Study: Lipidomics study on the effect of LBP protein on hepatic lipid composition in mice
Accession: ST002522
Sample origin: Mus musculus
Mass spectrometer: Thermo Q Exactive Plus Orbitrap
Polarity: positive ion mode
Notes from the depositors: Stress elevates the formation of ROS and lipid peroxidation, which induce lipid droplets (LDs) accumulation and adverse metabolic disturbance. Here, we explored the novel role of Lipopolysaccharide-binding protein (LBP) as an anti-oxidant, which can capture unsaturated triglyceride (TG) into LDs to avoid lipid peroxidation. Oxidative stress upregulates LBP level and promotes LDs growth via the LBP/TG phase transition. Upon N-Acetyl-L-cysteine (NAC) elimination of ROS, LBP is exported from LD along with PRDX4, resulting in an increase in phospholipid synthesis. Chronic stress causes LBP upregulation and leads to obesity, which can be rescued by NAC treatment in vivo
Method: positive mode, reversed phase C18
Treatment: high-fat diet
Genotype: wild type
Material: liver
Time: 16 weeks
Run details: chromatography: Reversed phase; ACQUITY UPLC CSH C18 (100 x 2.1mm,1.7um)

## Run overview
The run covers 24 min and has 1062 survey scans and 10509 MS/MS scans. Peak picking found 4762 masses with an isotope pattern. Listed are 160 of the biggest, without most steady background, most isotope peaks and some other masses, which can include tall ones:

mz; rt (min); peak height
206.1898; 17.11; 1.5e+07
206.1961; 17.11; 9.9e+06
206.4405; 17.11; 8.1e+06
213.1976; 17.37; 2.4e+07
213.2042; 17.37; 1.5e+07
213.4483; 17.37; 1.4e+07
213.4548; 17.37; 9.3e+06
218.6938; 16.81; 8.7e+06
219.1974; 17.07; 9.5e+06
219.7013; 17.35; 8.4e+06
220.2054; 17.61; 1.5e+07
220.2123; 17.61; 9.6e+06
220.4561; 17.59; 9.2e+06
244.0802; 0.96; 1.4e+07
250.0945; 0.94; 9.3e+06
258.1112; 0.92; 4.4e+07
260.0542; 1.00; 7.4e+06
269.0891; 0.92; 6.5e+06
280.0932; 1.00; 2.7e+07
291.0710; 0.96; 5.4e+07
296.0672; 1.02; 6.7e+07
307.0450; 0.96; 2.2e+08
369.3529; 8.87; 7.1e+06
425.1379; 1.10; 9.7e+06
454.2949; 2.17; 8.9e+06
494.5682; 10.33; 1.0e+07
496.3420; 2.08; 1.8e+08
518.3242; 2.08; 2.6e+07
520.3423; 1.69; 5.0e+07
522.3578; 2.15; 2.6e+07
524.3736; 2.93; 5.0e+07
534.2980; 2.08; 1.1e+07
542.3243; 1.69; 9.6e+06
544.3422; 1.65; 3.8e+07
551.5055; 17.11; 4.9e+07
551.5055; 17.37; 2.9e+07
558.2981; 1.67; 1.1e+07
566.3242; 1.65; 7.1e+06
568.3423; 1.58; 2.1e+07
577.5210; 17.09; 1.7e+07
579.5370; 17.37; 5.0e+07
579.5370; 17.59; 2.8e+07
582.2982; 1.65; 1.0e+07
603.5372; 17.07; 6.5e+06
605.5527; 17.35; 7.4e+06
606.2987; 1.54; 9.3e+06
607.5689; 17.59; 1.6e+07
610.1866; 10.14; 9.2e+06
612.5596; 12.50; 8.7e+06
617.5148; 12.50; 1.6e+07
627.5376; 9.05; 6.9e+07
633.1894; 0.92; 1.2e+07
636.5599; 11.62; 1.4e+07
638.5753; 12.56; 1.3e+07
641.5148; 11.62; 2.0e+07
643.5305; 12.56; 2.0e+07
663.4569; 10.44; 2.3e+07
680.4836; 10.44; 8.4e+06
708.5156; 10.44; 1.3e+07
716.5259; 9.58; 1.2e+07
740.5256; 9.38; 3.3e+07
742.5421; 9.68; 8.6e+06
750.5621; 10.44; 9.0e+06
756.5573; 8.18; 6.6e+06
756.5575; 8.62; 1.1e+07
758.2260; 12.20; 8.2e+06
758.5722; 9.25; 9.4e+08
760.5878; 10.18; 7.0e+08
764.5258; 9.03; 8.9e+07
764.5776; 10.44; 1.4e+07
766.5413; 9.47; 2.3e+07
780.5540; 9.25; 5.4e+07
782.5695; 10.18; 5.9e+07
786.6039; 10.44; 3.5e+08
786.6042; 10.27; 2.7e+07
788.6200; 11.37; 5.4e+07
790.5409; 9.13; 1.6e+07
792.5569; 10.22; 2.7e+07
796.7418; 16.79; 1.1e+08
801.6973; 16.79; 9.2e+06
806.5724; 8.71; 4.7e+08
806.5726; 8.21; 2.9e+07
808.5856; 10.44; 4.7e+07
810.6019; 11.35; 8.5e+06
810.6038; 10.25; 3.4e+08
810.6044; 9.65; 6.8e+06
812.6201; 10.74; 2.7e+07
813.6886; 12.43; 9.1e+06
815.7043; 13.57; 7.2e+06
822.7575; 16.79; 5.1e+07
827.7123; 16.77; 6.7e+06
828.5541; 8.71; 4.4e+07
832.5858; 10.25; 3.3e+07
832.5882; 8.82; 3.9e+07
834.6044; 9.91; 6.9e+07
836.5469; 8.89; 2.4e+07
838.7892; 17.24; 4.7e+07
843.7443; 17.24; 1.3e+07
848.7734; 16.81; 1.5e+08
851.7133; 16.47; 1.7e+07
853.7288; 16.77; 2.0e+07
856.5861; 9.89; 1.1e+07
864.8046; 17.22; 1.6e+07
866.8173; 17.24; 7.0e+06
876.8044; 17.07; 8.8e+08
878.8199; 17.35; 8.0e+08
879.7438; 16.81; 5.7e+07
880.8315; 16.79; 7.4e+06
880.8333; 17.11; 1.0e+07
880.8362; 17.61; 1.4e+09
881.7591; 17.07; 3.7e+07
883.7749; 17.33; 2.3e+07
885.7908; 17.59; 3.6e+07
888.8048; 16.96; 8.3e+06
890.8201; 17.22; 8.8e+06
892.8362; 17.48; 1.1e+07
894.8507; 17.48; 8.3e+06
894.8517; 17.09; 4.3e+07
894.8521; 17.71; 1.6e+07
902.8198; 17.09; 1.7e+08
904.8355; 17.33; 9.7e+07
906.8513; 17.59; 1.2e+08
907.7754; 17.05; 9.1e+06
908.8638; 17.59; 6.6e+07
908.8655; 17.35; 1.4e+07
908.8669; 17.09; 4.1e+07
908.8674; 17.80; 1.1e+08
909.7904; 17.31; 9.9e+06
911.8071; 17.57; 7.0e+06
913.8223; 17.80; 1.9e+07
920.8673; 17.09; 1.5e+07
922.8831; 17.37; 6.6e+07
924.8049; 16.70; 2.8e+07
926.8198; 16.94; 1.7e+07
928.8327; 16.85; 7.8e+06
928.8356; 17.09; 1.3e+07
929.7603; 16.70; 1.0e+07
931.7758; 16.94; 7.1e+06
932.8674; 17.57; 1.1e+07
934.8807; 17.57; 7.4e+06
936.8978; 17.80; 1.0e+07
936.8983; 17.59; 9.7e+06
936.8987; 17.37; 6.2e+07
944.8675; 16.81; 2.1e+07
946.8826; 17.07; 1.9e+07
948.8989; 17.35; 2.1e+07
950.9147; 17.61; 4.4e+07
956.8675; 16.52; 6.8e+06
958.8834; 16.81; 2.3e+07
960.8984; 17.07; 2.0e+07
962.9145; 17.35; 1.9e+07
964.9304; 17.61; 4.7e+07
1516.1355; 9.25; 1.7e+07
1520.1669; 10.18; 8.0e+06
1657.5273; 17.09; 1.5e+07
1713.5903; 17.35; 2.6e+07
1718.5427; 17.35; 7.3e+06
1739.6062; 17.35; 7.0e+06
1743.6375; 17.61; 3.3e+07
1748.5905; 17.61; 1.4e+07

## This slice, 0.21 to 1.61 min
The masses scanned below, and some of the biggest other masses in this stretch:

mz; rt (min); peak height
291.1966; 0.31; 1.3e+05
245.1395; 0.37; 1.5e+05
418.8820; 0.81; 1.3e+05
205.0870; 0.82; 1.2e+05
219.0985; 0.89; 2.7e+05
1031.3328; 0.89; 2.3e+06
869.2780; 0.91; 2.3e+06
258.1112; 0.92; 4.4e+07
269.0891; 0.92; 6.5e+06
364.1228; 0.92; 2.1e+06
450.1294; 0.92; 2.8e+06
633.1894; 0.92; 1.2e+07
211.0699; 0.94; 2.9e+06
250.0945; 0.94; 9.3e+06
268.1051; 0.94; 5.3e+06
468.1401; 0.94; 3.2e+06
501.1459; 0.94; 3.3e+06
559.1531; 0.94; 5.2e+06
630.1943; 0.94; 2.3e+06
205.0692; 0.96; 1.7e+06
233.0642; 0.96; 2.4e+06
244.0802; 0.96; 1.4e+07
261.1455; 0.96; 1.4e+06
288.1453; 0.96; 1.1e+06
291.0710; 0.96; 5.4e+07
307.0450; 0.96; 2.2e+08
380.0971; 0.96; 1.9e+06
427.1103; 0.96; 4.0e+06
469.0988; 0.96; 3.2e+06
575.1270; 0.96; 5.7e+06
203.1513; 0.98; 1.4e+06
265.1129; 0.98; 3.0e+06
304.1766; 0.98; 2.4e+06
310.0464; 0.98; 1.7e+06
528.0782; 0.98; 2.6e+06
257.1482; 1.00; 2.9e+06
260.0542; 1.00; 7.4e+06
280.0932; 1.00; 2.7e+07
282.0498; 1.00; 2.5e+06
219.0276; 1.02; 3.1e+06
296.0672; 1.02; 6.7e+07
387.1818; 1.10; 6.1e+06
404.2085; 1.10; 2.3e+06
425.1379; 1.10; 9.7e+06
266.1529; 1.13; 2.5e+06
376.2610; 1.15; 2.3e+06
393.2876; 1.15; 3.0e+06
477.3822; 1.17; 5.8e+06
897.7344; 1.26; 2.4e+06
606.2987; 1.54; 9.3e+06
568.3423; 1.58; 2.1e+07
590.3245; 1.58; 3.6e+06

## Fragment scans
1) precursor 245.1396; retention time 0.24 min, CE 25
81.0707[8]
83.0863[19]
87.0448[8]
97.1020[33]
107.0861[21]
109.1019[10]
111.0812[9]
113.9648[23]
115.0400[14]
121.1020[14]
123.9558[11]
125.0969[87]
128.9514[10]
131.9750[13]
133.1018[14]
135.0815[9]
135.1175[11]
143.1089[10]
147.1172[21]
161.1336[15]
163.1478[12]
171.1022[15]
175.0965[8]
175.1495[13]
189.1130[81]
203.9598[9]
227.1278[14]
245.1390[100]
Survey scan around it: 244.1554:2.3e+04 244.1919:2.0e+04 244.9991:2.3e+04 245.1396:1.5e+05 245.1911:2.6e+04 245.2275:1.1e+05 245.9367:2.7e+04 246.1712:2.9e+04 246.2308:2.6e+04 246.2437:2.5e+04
Peaks explained: 189.1130 C9H17O4+, 147.1172 C11H15+, 125.0969 C8H13O+, 107.0861 C8H11+, 97.1020 C7H13+, 83.0863 C6H11+. The ion is C12H21O5+.

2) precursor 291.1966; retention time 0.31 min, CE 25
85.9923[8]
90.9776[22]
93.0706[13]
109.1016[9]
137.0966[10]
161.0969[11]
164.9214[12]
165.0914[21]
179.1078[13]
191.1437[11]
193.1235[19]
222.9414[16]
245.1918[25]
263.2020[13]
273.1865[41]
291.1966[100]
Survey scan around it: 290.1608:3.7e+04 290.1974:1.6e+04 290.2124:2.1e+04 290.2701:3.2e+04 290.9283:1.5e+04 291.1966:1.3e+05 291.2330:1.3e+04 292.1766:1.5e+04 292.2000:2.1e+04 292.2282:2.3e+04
Peaks explained: 273.1865 C18H25O2+, 245.1918 C17H25O+. The ion is C18H27O3+.

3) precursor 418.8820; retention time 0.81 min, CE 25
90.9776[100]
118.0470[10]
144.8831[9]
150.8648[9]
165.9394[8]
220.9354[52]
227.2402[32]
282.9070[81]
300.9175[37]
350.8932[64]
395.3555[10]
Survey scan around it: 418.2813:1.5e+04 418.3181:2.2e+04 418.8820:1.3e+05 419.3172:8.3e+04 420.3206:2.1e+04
Reads as inorganic or metal-containing ion.

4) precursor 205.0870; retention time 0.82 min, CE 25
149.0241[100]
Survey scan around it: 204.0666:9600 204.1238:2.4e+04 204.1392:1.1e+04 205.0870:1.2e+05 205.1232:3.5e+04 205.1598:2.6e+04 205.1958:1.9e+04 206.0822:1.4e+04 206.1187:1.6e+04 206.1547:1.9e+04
The ion is C12H13O3+.
Possible structures for C12H14O4 [M+H-H2O]+ (probability):
- Diethyl phthalate, CCOC(=O)c1ccccc1C(=O)OCC, p=0.27
- other, p=0.73

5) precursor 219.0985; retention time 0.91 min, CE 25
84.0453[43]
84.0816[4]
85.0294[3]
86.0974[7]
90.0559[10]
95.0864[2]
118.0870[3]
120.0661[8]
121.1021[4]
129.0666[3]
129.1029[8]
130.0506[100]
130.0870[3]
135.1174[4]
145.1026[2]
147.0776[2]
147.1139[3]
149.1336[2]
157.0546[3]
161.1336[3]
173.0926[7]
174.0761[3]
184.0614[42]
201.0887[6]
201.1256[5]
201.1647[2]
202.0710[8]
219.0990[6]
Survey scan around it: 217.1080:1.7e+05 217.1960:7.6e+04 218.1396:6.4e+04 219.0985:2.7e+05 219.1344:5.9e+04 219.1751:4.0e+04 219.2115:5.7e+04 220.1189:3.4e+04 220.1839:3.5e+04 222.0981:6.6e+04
Fragment formulas: 184.0614 C8H10NO4+, 130.0506 C5H8NO3+, 84.0453 C4H6NO+. Likely formula C8H14N2O5 ([M+H]+, ion C8H15N2O5+). Likely class: Carboxylic acids and derivatives.
Possible structures for C8H14N2O5 [M+H]+ (probability):
- N-lactoylglutamine, CC(O)C(=O)NC(CCC(N)=O)C(=O)O, p=0.40
- Alanine glutamate, CC(N)C(=O)NC(CCC(=O)O)C(=O)O, p=0.13
- other, p=0.47

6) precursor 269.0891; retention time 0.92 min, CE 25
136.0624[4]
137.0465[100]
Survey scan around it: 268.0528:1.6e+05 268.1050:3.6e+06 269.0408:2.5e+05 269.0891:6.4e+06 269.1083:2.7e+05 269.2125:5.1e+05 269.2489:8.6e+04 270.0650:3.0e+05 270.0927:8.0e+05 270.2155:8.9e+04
Best structure, with high confidence: Inosine, O=c1nc[nH]c2c1ncn2C1OC(CO)C(O)C1O (C10H12N4O5, [M+H]+).
Possible structures for C10H12N4O5 [M+H]+ (probability):
- Inosine, O=c1nc[nH]c2c1ncn2C1OC(CO)C(O)C1O, p=0.91
- other, p=0.09

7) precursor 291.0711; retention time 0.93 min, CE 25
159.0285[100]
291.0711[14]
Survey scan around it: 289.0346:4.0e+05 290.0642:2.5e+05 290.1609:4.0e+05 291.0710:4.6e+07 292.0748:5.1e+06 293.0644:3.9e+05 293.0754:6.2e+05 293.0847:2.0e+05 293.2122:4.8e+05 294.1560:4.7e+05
Comes out with scan 6, and together they fit one molecule, C10H12N4O5, as [M+H]+ there and [M+Na]+ here. Neutral losses: C5H8O4 to 159.0285. [M+Na]+ of C10H12N4O5, probably Inosine, O=c1nc[nH]c2c1ncn2C1OC(CO)C(O)C1O. Likely class: Purine nucleosides. Another ion of the same compound would help confirm this.

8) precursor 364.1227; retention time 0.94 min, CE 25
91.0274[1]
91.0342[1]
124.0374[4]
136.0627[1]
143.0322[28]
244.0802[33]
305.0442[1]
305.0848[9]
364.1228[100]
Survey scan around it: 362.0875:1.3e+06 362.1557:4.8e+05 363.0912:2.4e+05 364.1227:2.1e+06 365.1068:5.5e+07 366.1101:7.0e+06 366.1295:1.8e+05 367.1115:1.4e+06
Fragments: 143.0322 C4H8NaO4+, 124.0374 C4H7NNaO2+. Likely formula C12H23NO10 ([M+Na]+, ion C12H23NNaO10+).

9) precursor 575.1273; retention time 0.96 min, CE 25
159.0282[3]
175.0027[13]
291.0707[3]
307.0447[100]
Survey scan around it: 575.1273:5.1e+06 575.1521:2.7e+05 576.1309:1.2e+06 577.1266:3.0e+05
Elutes with scan 6, and the two masses fit one molecule, C10H12N4O5, as [M+H]+ there and [2M+K]+ here. The ion is then C20H24KN8O10+.

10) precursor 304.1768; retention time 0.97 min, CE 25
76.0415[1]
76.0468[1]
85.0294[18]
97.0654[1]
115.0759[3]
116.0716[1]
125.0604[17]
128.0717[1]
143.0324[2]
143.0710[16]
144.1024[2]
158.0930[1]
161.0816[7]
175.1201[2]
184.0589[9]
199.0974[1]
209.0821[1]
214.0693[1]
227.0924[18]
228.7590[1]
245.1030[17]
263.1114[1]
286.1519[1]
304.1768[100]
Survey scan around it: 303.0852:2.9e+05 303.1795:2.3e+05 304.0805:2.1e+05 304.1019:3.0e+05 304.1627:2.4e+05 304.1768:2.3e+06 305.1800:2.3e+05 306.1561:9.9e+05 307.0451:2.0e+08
Assigned product ions: 227.0924 C11H15O5+, 85.0294 C4H5O2+. acylcarnitine; CAR 7:1;O2; C14H25NO6; [M+H]+.

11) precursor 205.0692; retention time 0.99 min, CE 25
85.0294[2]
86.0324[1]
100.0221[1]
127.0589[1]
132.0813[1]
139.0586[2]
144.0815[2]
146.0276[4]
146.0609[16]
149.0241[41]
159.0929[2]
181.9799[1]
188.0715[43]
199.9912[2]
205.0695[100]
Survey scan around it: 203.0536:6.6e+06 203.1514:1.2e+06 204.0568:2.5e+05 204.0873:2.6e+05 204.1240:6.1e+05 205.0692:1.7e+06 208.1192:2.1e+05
Tentative composition C6H14NaO6+. A better scan would help confirm this. Some main peaks are unassigned, so the spectrum may be mixed.

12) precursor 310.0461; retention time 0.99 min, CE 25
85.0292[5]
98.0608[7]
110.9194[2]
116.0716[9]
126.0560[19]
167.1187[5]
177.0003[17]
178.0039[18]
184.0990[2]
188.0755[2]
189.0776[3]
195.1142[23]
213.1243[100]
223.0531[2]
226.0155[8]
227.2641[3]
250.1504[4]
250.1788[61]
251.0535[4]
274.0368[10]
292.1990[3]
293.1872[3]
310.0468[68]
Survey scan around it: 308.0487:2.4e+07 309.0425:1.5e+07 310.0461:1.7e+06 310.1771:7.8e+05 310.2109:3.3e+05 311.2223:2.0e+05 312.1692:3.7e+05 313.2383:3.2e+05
Neutral losses: C5H8O4 to 178.0039. Fragments with one fitting formula: 126.0560 C6H8NO2+, 116.0716 C5H10NO2+, 98.0608 C5H8NO+. Formula: undetermined. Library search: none.

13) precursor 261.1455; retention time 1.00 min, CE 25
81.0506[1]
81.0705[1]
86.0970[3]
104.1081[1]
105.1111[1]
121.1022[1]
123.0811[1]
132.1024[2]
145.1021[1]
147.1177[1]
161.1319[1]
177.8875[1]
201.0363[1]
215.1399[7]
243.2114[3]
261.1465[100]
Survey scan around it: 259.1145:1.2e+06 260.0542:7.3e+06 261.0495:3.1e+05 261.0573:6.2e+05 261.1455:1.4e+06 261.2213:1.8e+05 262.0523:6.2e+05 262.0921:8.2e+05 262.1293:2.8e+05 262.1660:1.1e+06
Neutral losses: CH2O2 to 215.1399, C5H7NO3 to 132.1024. Assigned ions: 215.1399 C10H19N2O3+, 132.1024 C6H14NO2+, 121.1022 C9H13+, 86.0970 C5H12N+. Tentative composition C11H21N2O5+.

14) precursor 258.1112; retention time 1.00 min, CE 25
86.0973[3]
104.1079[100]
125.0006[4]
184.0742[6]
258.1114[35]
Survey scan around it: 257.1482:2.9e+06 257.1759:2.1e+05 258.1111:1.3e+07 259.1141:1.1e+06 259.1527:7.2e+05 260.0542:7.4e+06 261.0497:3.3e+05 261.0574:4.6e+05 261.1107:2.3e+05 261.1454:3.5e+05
Tentative formulas, best first: C8H21NO6P+, score 0.80. Assuming C8H21NO6P+: assigned ions: 184.0742 C5H15NO4P+, 125.0006 C2H6O4P+, 104.1079 C5H14NO+. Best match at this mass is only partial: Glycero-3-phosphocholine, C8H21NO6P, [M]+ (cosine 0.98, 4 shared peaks).

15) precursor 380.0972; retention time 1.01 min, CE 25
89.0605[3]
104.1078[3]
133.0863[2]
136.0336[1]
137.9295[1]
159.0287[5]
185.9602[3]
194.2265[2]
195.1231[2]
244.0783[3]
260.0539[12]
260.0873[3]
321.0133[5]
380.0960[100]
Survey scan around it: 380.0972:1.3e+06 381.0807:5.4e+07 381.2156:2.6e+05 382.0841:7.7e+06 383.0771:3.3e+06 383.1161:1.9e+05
Appears at about the same time as scan 8, and together they fit one molecule, C12H23NO10, as [M+Na]+ there and [M+K]+ here. Going by this scan only: Fragments with one fitting formula: 104.1078 C5H14NO+, 89.0605 C4H9O2+. Formula: undetermined. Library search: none.

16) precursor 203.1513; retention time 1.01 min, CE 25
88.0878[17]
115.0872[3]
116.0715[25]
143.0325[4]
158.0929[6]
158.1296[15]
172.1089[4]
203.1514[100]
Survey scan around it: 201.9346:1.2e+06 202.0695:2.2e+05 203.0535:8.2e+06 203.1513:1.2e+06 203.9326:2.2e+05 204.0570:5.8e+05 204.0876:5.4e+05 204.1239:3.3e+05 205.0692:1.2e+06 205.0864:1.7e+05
Neutral losses: CH3NO to 158.1296. Fragments: 158.1296 C7H16N3O+, 116.0715 C5H10NO2+, 88.0878 C3H10N3+. Tentatively Symmetric dimethylarginine, CN=C(NC)NCCCC(N)C(=O)O (C8H18N4O2, [M+H]+). Likely class: Carboxylic acids and derivatives. The spectrum may be mixed.
Possible structures for C8H18N4O2 [M+H]+ (probability):
- Symmetric dimethylarginine, CN=C(NC)NCCCC(N)C(=O)O, p=0.51
- N,N-dimethylarginine, [H]N=C(NCCCC(N)C(=O)O)N(C)C, p=0.12
- other, p=0.37

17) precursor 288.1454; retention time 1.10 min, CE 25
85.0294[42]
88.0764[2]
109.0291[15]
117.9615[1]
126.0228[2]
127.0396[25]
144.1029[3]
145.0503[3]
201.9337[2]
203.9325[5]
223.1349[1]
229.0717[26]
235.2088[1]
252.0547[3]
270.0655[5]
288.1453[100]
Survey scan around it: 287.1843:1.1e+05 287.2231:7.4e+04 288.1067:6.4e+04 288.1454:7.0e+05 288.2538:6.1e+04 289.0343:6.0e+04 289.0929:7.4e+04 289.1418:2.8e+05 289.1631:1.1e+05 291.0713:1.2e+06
Peaks explained: 229.0717 C10H13O6+, 127.0396 C6H7O3+, 85.0294 C4H5O2+. The ion is C13H22NO6+. Likely class: Fatty Acyls.

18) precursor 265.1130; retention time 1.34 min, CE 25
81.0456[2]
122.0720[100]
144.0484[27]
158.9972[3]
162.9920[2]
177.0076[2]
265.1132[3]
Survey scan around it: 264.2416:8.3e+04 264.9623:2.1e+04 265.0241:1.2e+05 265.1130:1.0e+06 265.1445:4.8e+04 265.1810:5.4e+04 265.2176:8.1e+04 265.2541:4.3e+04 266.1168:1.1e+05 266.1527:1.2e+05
Fragments: 144.0484 C6H10NOS+, 122.0720 C6H8N3+. The ion is C12H17N4OS+. Likely class: Diazines.

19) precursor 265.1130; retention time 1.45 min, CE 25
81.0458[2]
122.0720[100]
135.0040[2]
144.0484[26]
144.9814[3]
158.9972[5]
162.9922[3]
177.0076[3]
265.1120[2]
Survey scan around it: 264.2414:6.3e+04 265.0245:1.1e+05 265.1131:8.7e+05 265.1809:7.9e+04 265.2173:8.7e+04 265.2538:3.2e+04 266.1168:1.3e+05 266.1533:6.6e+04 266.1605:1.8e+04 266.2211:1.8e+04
The ion is C12H17N4OS+. Likely class: Diazines.

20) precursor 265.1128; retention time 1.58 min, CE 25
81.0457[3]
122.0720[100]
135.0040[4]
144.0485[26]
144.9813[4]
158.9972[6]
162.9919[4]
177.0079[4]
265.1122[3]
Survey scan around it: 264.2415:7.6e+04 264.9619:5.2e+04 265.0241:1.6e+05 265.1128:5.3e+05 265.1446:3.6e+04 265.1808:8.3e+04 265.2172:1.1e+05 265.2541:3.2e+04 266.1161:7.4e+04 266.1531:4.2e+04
Assigned product ions: 144.0485 C6H10NOS+, 122.0720 C6H8N3+. The ion is C12H17N4OS+. Likely class: Diazines.

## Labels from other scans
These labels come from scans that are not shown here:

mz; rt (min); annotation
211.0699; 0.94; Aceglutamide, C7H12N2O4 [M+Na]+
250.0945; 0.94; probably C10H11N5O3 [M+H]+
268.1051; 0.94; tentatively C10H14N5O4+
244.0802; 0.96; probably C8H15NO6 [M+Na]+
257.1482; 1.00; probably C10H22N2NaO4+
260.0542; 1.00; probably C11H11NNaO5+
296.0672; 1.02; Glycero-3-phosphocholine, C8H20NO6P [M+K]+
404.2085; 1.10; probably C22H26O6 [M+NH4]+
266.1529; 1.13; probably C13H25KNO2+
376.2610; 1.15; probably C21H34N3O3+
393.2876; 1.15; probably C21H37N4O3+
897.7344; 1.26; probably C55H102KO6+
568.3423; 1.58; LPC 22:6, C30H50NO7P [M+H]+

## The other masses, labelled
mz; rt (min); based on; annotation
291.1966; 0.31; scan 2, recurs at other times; C18H27O3+ (perhaps background, or a peak's tail)
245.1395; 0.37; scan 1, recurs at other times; C12H21O5+ (perhaps background, or a peak's tail)
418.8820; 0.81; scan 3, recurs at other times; probably an inorganic or metal-containing ion (perhaps background, or a peak's tail)
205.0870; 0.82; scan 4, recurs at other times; C12H13O3+ (perhaps background, or a peak's tail)
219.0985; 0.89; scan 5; probably C8H14N2O5 [M+H]+
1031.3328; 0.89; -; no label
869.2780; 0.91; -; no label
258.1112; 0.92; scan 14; no label
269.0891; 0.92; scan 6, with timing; probably [M+H]+ of the molecule that gives 291.0710 (likely Inosine)
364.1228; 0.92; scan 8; probably C12H23NO10 [M+Na]+
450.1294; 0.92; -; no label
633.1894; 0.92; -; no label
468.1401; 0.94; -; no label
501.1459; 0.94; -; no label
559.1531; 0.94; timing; probably [2M+Na]+ of the molecule that gives 291.0710 (likely Inosine)
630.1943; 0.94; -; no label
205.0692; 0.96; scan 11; tentatively C6H14NaO6+ (the spectrum may be mixed)
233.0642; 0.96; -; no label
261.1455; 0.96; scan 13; tentatively C11H21N2O5+
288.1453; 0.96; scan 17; C13H22NO6+
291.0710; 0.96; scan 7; likely Inosine, C10H12N4O5 [M+Na]+
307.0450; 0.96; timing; probably [M+K]+ of the molecule that gives 291.0710 (likely Inosine)
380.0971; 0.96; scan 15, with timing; probably [M+K]+ of the molecule that gives 364.1228 (C12H23NO10)
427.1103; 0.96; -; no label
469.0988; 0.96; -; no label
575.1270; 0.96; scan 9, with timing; probably [2M+K]+ of the molecule that gives 291.0710 (likely Inosine)
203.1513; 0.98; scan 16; tentatively Symmetric dimethylarginine, C8H18N4O2 [M+H]+ (the spectrum may be mixed)
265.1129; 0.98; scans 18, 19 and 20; C12H17N4OS+
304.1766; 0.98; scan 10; CAR 7:1;O2, C14H25NO6 [M+H]+
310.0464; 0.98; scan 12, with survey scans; probably an isotope peak of 307.0450
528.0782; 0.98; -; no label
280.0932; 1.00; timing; probably [M+Na]+ of the molecule that gives 296.0672 (Glycero-3-phosphocholine)
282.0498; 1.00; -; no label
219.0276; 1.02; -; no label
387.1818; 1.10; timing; probably [M+H]+ of the molecule that gives 404.2085 (C22H26O6)
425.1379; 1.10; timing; probably [M+K]+ of the molecule that gives 404.2085 (C22H26O6)
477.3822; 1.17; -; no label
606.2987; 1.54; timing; probably [M+K]+ of the molecule that gives 568.3423 (LPC 22:6)
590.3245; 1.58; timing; probably [M+Na]+ of the molecule that gives 568.3423 (LPC 22:6)

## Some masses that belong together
- At 0.92 min, 2 masses probably come from one molecule, C12H23NO10: 364.1228 [M+Na]+ and 380.0971 [M+K]+.
- At 0.96 min, 5 masses probably come from one molecule, likely Inosine (C10H12N4O5): 291.0710 [M+Na]+, 269.0891 [M+H]+, 307.0450 [M+K]+, 559.1531 [2M+Na]+ and 575.1270 [2M+K]+.
- At 1.02 min, 2 masses probably come from one molecule, Glycero-3-phosphocholine (C8H20NO6P): 296.0672 [M+K]+ and 280.0932 [M+Na]+.
- At 1.10 min, 3 masses probably come from one molecule, C22H26O6: 404.2085 [M+NH4]+, 387.1818 [M+H]+ and 425.1379 [M+K]+.
- At 1.58 min, 3 masses probably come from one molecule, LPC 22:6 (C30H50NO7P): 568.3423 [M+H]+, 590.3245 [M+Na]+ and 606.2987 [M+K]+.